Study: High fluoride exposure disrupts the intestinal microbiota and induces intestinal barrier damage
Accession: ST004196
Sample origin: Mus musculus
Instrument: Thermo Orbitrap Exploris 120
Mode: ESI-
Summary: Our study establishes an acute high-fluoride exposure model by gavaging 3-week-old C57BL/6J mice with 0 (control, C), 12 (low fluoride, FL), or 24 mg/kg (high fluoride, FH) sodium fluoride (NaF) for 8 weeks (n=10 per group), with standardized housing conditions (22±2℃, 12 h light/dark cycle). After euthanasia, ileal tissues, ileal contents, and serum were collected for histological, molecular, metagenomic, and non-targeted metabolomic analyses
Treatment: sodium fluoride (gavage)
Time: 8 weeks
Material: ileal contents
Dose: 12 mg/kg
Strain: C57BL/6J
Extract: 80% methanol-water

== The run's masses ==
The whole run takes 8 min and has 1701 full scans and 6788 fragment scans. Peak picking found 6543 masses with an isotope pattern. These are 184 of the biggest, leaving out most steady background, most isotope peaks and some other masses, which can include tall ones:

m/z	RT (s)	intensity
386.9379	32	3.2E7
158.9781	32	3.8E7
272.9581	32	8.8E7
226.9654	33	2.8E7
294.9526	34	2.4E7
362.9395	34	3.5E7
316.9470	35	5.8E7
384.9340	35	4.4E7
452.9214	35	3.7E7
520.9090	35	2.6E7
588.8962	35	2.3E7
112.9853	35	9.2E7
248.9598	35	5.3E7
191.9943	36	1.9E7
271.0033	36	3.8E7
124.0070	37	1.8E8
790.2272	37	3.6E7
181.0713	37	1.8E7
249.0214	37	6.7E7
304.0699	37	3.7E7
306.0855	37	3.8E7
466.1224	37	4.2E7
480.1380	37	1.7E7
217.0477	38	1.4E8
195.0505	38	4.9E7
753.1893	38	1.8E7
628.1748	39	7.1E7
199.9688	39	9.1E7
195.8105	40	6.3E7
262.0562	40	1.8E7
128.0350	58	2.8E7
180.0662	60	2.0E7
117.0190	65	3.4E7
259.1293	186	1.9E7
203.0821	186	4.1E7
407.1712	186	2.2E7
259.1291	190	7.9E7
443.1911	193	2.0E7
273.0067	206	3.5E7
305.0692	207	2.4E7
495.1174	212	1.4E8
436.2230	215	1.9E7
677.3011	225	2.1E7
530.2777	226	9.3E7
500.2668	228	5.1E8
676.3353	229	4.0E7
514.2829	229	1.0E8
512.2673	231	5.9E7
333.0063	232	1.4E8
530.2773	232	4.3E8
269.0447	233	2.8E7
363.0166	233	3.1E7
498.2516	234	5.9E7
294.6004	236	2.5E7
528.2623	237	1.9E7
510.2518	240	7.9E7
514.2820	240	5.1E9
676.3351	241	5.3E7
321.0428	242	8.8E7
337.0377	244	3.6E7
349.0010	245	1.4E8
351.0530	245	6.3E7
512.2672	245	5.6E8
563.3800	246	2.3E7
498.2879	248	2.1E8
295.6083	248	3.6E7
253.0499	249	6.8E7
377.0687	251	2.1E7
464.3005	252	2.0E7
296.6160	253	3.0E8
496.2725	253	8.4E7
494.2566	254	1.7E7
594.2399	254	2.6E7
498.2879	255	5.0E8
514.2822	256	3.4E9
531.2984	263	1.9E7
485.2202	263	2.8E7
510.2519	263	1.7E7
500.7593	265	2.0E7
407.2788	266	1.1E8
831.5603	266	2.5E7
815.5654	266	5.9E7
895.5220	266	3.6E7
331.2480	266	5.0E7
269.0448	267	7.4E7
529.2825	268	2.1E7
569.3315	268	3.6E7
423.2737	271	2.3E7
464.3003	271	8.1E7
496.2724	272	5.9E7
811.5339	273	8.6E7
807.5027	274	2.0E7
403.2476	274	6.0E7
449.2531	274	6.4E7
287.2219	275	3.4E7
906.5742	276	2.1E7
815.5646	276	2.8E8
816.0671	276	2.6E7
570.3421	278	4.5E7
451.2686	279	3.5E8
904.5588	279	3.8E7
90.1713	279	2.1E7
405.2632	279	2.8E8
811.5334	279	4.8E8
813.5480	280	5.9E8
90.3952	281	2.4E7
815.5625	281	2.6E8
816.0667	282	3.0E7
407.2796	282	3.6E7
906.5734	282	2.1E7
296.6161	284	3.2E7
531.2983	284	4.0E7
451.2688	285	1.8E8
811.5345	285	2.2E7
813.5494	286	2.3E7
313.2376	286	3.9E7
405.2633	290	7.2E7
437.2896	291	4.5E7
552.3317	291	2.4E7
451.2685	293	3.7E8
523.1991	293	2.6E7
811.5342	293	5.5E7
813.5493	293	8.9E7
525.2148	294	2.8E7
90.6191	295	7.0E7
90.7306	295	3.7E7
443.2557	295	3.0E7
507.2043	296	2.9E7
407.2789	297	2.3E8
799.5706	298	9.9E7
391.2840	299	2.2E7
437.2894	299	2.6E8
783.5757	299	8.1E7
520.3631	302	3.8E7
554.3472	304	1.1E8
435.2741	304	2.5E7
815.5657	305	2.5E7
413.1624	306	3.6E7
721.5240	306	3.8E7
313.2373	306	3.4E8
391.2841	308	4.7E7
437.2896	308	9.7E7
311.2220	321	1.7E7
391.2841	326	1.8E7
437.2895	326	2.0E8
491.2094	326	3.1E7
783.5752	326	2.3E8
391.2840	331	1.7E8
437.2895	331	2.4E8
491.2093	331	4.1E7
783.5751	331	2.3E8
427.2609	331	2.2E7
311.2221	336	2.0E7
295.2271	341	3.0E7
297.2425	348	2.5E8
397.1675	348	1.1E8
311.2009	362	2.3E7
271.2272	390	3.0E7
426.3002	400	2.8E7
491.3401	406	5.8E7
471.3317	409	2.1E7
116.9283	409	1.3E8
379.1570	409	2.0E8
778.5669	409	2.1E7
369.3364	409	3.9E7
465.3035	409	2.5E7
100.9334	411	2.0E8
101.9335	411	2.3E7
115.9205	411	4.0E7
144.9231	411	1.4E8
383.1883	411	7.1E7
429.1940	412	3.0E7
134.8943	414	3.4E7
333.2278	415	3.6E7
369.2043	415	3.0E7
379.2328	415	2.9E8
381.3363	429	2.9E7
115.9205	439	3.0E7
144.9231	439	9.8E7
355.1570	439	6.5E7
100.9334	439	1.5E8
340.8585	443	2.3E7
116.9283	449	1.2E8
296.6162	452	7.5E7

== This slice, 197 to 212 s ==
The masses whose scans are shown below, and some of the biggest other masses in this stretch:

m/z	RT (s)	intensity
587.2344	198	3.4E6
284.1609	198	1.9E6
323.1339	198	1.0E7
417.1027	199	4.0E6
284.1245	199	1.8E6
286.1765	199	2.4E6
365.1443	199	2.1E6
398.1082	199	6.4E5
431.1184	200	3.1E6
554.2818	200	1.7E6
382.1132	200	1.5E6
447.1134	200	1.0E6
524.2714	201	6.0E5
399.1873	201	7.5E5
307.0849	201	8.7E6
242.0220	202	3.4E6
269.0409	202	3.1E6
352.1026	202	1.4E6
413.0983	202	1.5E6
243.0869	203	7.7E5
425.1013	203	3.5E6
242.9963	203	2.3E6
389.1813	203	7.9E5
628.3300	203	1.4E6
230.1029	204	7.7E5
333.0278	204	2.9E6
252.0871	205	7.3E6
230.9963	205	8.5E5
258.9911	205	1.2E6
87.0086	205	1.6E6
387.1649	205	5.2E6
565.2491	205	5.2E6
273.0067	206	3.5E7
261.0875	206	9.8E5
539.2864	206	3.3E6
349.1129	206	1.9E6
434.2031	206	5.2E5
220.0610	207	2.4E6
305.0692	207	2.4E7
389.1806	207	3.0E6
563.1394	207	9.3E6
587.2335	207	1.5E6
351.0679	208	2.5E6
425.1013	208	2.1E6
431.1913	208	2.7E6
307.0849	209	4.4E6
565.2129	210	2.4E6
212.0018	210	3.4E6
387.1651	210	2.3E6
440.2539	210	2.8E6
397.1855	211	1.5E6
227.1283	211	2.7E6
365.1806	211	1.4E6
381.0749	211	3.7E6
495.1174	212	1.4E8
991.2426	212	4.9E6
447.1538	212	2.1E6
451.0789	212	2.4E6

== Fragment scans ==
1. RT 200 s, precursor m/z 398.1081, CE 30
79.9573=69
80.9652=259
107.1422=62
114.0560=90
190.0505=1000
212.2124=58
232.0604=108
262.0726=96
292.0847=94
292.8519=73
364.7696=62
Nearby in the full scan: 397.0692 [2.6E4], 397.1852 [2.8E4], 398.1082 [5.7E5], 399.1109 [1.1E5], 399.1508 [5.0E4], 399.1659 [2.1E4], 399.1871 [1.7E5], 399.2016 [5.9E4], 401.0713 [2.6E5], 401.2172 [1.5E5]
Tentative composition C17H20NO10-. Another ion of the same compound would help confirm this.
Peaks:
114.0560 C5H8NO2-
190.0505 C10H8NO3-
232.0604 C12H10NO4-

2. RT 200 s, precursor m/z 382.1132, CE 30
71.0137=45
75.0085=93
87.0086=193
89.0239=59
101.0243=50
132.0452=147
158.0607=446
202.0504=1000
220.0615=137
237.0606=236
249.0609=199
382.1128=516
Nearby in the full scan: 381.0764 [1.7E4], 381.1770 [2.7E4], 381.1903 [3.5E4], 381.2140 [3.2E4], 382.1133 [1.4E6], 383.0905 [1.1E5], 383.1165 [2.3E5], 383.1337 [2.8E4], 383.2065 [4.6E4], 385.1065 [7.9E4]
Likely formula C17H21NO9 ([M-H]-, ion C17H20NO9-).
Chance of each structure for C17H21NO9 [M-H]-:
O=C(O)C(Cc1c[nH]c2ccc(O)cc12)OC1OC(CO)C(O)C(O)C1O (in silico) (0.09)
O=C(O)C(CC1C(=O)Nc2ccccc21)OC1OC(CO)C(O)C(O)C1O (in silico) (0.03)
other (0.88)
Peaks:
71.0137 C3H3O2-
75.0085 C2H3O3-
87.0086 C3H3O3-
89.0239 C3H5O3-
101.0243 C4H5O3-
132.0452 C8H6NO-
158.0607 C10H8NO-
202.0504 C11H8NO3-
220.0615 C11H10NO4-
237.0606 C8H13O8-
249.0609 C9H13O8-
382.1128 C17H20NO9- precursor

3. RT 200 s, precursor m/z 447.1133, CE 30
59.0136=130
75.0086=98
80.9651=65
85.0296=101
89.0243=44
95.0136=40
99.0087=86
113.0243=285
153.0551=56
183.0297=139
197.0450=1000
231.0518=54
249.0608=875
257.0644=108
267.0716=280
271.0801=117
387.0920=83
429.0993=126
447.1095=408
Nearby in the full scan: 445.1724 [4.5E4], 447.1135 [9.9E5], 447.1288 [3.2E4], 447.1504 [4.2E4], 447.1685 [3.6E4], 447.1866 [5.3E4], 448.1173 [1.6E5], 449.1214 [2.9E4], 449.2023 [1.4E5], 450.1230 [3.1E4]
Composition C18H23O13-; not identified further.
Peaks:
59.0136 C2H3O2-
75.0086 C2H3O3-
85.0296 C4H5O2-
89.0243 C3H5O3-
95.0136 C5H3O2-
99.0087 C4H3O3-
113.0243 C5H5O3-
153.0551 C8H9O3-
183.0297 C8H7O5-
197.0450 C9H9O5-
249.0608 C9H13O8-
267.0716 C9H15O9-
387.0920 C16H19O11- loss of C2H4O2
447.1095 C18H23O13- precursor

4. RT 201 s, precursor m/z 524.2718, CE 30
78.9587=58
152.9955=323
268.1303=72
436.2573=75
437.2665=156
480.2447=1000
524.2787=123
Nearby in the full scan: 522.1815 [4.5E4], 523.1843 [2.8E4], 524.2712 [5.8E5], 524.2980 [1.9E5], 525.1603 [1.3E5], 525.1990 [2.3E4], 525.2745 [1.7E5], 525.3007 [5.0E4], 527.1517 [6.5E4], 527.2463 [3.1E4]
Likely formula C24H39N5O8 ([M-H]-, ion C24H38N5O8-).
Peaks:
268.1303 C12H18N3O4-
480.2447 C22H34N5O7- loss of C2H4O

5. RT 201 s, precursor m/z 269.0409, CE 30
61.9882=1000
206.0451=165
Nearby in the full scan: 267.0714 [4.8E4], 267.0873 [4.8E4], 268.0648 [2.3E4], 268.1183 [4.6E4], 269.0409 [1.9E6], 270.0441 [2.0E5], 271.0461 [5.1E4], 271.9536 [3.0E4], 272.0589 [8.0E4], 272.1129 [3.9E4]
Composition C10H9N2O7-; not identified further.

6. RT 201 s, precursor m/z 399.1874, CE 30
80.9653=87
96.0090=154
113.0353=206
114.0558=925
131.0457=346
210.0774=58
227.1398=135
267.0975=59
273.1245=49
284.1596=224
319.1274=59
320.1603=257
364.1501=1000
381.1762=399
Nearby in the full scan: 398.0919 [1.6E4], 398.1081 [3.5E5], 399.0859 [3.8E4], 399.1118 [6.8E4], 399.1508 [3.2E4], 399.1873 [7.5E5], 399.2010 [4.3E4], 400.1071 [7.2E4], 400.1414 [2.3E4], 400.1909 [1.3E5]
Likely formula C17H28N4O7 ([M-H]-, ion C17H27N4O7-).
Chance of each structure for C17H28N4O7 [M-H]-:
CCC(C)C(NC(=O)CNC(=O)C(N)CC(=O)O)C(=O)N1CCCC1C(=O)O (in silico) (0.09)
CC(C)CC(NC(=O)CNC(=O)C(N)CC(=O)O)C(=O)N1CCCC1C(=O)O (in silico) (0.07)
other (0.84)
Peaks:
96.0090 C4H2NO2-
113.0353 C4H5N2O2-
114.0558 C5H8NO2-
131.0457 C4H7N2O3-
210.0774 C10H12NO4-
227.1398 C11H19N2O3-
267.0975 C12H15N2O5-
273.1245 C15H17N2O3-
320.1603 C16H22N3O4- loss of CH5NO3
364.1501 C17H22N3O6- loss of H2O + NH3
381.1762 C17H25N4O6- loss of H2O

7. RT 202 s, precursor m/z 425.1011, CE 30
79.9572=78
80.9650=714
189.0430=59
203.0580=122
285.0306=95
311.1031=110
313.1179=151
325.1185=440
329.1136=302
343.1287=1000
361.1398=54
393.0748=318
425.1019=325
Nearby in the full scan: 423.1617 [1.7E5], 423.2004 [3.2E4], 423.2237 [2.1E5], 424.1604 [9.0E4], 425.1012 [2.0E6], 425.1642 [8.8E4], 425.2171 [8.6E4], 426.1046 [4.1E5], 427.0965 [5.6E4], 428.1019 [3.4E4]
Likely formula C18H22N2O8S ([M-H]-, ion C18H21N2O8S-).
Peaks:
80.9650 HO3S-
203.0580 C11H9NO3-•
311.1031 C17H15N2O4-
313.1179 C17H17N2O4-
325.1185 C18H17N2O4-
329.1136 C17H17N2O5- loss of CH4O3S
343.1287 C18H19N2O5- loss of H2O3S
361.1398 C18H21N2O6- loss of O2S
393.0748 C17H17N2O7S- loss of CH4O
425.1019 C18H21N2O8S- precursor

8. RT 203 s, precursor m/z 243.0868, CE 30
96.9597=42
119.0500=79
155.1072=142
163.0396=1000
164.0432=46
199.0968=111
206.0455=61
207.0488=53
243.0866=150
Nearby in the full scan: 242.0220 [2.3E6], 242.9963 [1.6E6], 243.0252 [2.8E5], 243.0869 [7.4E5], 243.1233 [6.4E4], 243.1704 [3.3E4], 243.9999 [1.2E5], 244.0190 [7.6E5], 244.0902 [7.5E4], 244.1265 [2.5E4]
Likely formula C11H16O6 ([M-H]-, ion C11H15O6-).
Peaks:
119.0500 C8H7O-
155.1072 C9H15O2- loss of C2O4
163.0396 C9H7O3-
199.0968 C10H15O4- loss of CO2
243.0866 C11H15O6- precursor

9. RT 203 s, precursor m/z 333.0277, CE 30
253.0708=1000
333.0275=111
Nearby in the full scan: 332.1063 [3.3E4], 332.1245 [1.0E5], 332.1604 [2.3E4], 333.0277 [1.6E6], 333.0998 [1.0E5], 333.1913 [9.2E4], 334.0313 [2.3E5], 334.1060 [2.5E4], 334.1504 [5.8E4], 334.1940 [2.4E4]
Likely formula C12H14O9S ([M-H]-, ion C12H13O9S-).
Chance of each structure for C12H14O9S [M-H]-:
O=C(C=Cc1ccc(O)c(O)c1)OCC(CO)OS(=O)(=O)O (in silico) (0.07)
O=C(C=Cc1ccc(O)c(O)c1)OCC(O)COS(=O)(=O)O (in silico) (0.05)
other (0.88)
Peaks:
253.0708 C12H13O6- loss of SO3
333.0275 C12H13O9S- precursor

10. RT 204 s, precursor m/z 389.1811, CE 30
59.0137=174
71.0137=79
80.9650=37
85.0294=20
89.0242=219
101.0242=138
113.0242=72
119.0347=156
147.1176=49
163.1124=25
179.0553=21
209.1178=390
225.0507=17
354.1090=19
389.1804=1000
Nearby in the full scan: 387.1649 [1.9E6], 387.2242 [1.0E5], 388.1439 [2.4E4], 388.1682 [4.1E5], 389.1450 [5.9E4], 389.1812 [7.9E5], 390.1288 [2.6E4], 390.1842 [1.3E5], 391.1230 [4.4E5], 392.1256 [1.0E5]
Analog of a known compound (CC(C)=CCc1cc(OC2OC(CO)C(O)C(O)C2O)cc(CC=C(C)C)c1C(O)C(=O)O); mass difference -76.0313, -C6H4. Ion C18H29O9-, neutral C18H30O9. The formula is firmer than the structure.
Peaks:
59.0137 C2H3O2-
71.0137 C3H3O2-
85.0294 C4H5O2-
89.0242 C3H5O3-
101.0242 C4H5O3-
113.0242 C5H5O3-
119.0347 C4H7O4-
179.0553 C6H11O6-
209.1178 C12H17O3-
389.1804 C18H29O9- precursor

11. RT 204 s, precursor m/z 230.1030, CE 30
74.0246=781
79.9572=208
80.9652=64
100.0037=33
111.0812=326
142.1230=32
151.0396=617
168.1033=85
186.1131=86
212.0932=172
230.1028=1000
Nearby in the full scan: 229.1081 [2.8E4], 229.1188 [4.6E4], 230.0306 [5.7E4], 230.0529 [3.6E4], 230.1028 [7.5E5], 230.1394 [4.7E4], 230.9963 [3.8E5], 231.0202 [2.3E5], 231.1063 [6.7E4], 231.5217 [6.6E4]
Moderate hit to Suberyl glycine, O=C(O)CCCCCCC(=O)NCC(=O)O; C10H17NO5 as [M-H]-. The formula is firmer than the structure.
Peaks:
74.0246 C2H4NO2-
100.0037 C3H2NO3-
111.0812 C7H11O-
142.1230 C8H16NO- loss of C2O4
168.1033 C9H14NO2- loss of CH2O3
186.1131 C9H16NO3- loss of CO2
212.0932 C10H14NO4- loss of H2O
230.1028 C10H16NO5- precursor

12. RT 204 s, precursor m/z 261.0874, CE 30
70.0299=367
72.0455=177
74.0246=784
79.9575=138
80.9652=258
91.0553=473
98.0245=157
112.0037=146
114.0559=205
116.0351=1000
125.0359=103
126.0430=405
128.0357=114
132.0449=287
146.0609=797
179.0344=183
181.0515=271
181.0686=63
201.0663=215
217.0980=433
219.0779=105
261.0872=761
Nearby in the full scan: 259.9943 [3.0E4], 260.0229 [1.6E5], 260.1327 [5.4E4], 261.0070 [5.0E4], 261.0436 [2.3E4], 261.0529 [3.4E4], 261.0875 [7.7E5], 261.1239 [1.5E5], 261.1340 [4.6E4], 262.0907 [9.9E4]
Composition C13H13N2O4-; not identified further.
Peaks:
70.0299 C3H4NO-
72.0455 C3H6NO-
74.0246 C2H4NO2-
91.0553 C7H7-
98.0245 C4H4NO2-
112.0037 C4H2NO3-
114.0559 C5H8NO2-
116.0351 C4H6NO3-
125.0359 C5H5N2O2-
126.0430 C5H6N2O2-•
128.0357 C5H6NO3-
132.0449 C8H6NO-
146.0609 C9H8NO-
179.0344 C9H7O4- loss of C4H6N2
201.0663 C11H9N2O2- loss of C2H4O2
217.0980 C12H13N2O2- loss of CO2
219.0779 C11H11N2O3- loss of C2H2O
261.0872 C13H13N2O4- precursor

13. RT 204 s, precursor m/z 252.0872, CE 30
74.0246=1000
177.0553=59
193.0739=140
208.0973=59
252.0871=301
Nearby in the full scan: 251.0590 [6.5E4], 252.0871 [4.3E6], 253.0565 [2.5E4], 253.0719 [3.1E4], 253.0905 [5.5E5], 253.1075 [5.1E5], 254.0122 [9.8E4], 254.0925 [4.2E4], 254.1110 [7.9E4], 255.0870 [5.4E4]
Likely formula C12H15NO5 ([M-H]-, ion C12H14NO5-). Class: Carboxylic acids and derivatives.
Chance of each structure for C12H15NO5 [M-H]-:
2-[3-(3-hydroxy-4-methoxyphenyl)propanoylamino]acetic acid, COc1ccc(CCC(=O)NCC(=O)O)cc1O (in silico) (0.07)
2-[3-(4-hydroxy-3-methoxyphenyl)propanoylamino]acetic acid, COc1cc(CCC(=O)NCC(=O)O)ccc1O (in silico) (0.04)
other (0.89)
Peaks:
74.0246 C2H4NO2-
177.0553 C10H9O3- loss of C2H5NO2
193.0739 C10H11NO3-•
208.0973 C11H14NO3- loss of CO2
252.0871 C12H14NO5- precursor

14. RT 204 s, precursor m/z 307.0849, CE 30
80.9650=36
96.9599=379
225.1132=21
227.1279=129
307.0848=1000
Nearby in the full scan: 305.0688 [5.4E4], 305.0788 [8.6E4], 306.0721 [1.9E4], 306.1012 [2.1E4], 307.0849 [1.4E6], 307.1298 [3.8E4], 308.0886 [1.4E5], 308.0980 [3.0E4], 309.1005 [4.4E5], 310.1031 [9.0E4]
Likely formula C12H20O7S ([M-H]-, ion C12H19O7S-).
Peaks:
80.9650 HO3S-
96.9599 HO4S-
225.1132 C12H17O4- loss of H2O3S
227.1279 C12H19O4- loss of SO3
307.0848 C12H19O7S- precursor

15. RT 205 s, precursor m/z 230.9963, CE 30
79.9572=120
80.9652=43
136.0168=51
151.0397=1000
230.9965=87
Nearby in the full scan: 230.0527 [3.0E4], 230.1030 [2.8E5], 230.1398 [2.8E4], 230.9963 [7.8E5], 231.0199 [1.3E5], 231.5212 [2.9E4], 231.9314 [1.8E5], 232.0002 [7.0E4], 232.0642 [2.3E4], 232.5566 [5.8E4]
Likely formula C8H8O6S ([M-H]-, ion C8H7O6S-).
Chance of each structure for C8H8O6S [M-H]-:
2-[4-(sulfooxy)phenyl]acetic acid, O=C(O)Cc1ccc(OS(=O)(=O)O)cc1 (0.35)
3-Hydroxyphenylaceitic acid sulfate, O=C(O)Cc1cccc(OS(=O)(=O)O)c1 (0.04)
other (0.61)
Peaks:
80.9652 HO3S-
151.0397 C8H7O3- loss of SO3
230.9965 C8H7O6S- precursor

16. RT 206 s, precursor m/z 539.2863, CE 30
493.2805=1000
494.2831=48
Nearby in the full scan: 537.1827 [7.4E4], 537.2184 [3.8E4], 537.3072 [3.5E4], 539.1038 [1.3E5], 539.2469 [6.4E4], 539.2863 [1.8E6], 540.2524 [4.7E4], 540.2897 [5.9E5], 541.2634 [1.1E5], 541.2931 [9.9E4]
Losses from the precursor: CH2O2 to 493.2805. Candidate ion formulas, none certain: C29H39N4O6-, score 0.47.

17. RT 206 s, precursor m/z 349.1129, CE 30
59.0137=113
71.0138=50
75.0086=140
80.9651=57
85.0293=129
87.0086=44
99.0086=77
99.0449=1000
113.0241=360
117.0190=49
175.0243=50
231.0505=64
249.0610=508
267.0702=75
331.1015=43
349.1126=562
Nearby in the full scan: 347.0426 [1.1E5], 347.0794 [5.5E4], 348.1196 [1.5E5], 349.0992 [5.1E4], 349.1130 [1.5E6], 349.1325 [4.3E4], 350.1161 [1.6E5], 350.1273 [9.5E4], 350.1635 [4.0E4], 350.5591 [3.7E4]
Composition C14H21O10-; not identified further.
Peaks:
59.0137 C2H3O2-
71.0138 C3H3O2-
75.0086 C2H3O3-
85.0293 C4H5O2-
87.0086 C3H3O3-
99.0086 C4H3O3-
99.0449 C5H7O2-
113.0241 C5H5O3-
117.0190 C4H5O4-
175.0243 C6H7O6-
231.0505 C9H11O7-
249.0610 C9H13O8-
349.1126 C14H21O10- precursor

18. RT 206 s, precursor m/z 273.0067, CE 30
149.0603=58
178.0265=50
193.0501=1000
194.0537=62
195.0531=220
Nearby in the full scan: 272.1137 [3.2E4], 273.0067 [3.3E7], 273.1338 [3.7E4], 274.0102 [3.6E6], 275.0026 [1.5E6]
Likely formula C10H10O7S ([M-H]-, ion C10H9O7S-).
Chance of each structure for C10H10O7S [M-H]-:
ferulic acid 4-sulfate, COc1cc(C=CC(=O)O)ccc1OS(=O)(=O)O (0.48)
Isoferulic acid 3-sulfate, COc1ccc(C=CC(=O)O)cc1OS(=O)(=O)O (0.09)
other (0.43)
Peaks:
149.0603 C9H9O2-
193.0501 C10H9O4- loss of SO3

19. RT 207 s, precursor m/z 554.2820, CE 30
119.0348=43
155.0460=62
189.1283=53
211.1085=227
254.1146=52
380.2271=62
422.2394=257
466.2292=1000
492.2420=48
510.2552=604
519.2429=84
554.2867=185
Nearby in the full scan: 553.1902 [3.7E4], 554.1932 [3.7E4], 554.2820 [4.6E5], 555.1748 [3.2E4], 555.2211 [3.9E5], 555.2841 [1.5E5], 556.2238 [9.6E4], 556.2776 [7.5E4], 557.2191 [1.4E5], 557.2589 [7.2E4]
Likely formula C25H41N5O9 ([M-H]-, ion C25H40N5O9-). Class: Polypeptides.
Chance of each structure for C25H41N5O9 [M-H]-:
CC(=O)NC(C(=O)NC(C(=O)NC(C(=O)N1CCCC1C(=O)N1CCCC1C(=O)O)C(C)C)C(C)O)C(C)O (in silico) (0.20)
other (0.80)
Peaks:
119.0348 C4H7O4-
155.0460 C6H7N2O3-
189.1283 C13H17O-
211.1085 C10H15N2O3-
254.1146 C11H16N3O4-
422.2394 C20H32N5O5-
466.2292 C21H32N5O7- loss of C4H8O2
510.2552 C23H36N5O8- loss of C2H4O
554.2867 C25H40N5O9- precursor

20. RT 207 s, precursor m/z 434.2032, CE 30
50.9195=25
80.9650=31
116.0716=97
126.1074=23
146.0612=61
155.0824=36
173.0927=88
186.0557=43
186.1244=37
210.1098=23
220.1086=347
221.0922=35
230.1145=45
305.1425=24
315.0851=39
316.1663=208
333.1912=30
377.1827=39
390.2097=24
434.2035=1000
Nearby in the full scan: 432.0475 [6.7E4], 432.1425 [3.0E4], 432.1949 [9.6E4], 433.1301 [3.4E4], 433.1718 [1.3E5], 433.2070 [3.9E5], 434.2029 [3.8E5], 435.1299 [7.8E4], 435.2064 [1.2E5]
Tentative composition C20H28N5O6-.
Chance of each structure for C20H29N5O6 [M-H]-:
CC(C)C(NC(=O)CNC(=O)C(Cc1ccccc1)NC(=O)CN)C(=O)NCC(=O)O (0.08)
CC(C)C(NC(=O)C(CC(N)=O)NC(=O)C(Cc1ccccc1)NC(=O)CN)C(=O)O (in silico) (0.06)
other (0.86)
Peaks:
116.0716 C5H10NO2-
146.0612 C9H8NO-
155.0824 C7H11N2O2-
173.0927 C7H13N2O3-
186.0557 C11H8NO2-
186.1244 C8H16N3O2-
210.1098 C6H16N3O5-
220.1086 C11H14N3O2-
221.0922 C11H13N2O3-
230.1145 C9H16N3O4-
315.0851 C15H13N3O5-•
316.1663 C17H22N3O3-
377.1827 C18H25N4O5- loss of C2H3NO
434.2035 C20H28N5O6- precursor

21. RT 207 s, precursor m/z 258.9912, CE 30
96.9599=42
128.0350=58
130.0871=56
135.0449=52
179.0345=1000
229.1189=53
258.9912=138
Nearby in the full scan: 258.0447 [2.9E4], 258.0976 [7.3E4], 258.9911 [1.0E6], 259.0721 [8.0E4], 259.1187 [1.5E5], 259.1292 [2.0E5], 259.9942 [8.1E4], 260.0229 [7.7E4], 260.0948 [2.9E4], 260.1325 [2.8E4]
Likely formula C9H8O7S ([M-H]-, ion C9H7O7S-).
Chance of each structure for C9H8O7S [M-H]-:
2-hydroxy-3-(4-sulfooxyphenyl)prop-2-enoic acid, O=C(O)C(O)=Cc1ccc(OS(=O)(=O)O)cc1 (0.07)
caffeic acid 3-sulfate, O=C(O)C=Cc1ccc(O)c(OS(=O)(=O)O)c1 (0.06)
Caffeic acid 4-O-sulfate, O=C(O)C=Cc1ccc(OS(=O)(=O)O)c(O)c1 (0.05)
other (0.82)
Peaks:
96.9599 HO4S-
135.0449 C8H7O2-
179.0345 C9H7O4- loss of SO3
258.9912 C9H7O7S- precursor

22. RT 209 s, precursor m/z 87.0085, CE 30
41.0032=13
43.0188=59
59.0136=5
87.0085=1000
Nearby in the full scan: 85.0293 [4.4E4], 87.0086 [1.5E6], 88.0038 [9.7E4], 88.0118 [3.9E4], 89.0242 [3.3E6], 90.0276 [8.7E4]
Composition C3H3O3-; not identified further.
Peaks:
41.0032 C2HO- loss of CH2O2
43.0188 C2H3O- loss of CO2
59.0136 C2H3O2- loss of CO
87.0085 C3H3O3- precursor

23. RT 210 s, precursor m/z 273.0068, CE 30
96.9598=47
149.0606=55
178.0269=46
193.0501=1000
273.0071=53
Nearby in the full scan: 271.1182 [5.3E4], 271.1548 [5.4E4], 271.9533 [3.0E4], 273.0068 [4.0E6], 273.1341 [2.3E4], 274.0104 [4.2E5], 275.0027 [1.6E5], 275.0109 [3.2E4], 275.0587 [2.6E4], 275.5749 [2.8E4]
Likely formula C10H10O7S ([M-H]-, ion C10H9O7S-). Class: Cinnamic acids and derivatives.
Chance of each structure for C10H10O7S [M-H]-:
ferulic acid 4-sulfate, COc1cc(C=CC(=O)O)ccc1OS(=O)(=O)O (0.48)
Isoferulic acid 3-sulfate, COc1ccc(C=CC(=O)O)cc1OS(=O)(=O)O (0.09)
other (0.43)
Peaks:
96.9598 HO4S-
149.0606 C9H9O2-
193.0501 C10H9O4- loss of SO3
273.0071 C10H9O7S- precursor

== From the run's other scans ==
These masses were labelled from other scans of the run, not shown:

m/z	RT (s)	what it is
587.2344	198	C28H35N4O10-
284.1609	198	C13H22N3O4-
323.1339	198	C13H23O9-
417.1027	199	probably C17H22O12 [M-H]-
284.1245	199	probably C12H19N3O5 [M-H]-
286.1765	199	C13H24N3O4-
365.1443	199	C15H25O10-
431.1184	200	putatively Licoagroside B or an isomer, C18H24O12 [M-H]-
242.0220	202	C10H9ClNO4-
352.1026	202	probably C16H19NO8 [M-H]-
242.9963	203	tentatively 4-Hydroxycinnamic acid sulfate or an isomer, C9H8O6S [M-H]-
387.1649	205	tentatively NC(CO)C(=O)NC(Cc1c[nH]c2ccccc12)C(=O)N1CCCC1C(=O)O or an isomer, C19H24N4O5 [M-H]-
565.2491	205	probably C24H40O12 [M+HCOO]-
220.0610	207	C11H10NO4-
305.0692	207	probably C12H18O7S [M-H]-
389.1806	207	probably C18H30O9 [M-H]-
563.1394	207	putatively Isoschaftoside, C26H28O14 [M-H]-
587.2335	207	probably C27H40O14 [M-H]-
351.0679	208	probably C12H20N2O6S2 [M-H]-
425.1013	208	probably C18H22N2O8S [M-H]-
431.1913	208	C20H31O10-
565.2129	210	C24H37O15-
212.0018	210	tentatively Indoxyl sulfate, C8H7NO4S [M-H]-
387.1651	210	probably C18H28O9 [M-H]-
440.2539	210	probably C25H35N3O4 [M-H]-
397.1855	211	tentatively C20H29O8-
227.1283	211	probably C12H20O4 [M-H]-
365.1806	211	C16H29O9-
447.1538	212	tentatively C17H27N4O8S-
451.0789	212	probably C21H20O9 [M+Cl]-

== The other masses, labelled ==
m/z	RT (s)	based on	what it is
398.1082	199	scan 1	tentatively C17H20NO10-
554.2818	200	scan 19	probably C25H41N5O9 [M-H]-
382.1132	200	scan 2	probably C17H21NO9 [M-H]-
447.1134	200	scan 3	C18H23O13-
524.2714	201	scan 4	probably C24H39N5O8 [M-H]-
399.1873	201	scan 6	probably C17H28N4O7 [M-H]-
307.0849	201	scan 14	probably C12H20O7S [M-H]-
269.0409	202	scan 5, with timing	probably [M+NO3]- of the molecule that gives 242.0220 (C10H9NO4)
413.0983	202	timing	probably [2M-H]- of the molecule that gives 242.0220 (C10H9NO4)
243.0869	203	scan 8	probably C11H16O6 [M-H]-
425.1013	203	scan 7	probably C18H22N2O8S [M-H]-
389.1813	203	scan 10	C18H29O9-
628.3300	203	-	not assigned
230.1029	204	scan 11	tentatively Suberyl glycine or an isomer, C10H17NO5 [M-H]-
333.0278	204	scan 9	probably C12H14O9S [M-H]-
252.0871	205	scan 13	probably C12H15NO5 [M-H]-
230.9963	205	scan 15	probably C8H8O6S [M-H]-
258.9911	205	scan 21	probably C9H8O7S [M-H]-
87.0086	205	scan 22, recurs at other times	C3H3O3- (perhaps background, or a peak's tail)
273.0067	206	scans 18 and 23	probably C10H10O7S [M-H]-
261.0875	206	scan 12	C13H13N2O4-
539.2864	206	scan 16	not assigned
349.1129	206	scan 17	C14H21O10-
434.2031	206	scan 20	tentatively C20H28N5O6-
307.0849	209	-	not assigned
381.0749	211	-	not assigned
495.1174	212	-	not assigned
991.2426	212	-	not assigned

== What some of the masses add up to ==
- At 202 s, 3 masses probably come from one molecule, C10H9NO4: 242.0220 [M+Cl]-, 269.0409 [M+NO3]- and 413.0983 [2M-H]-.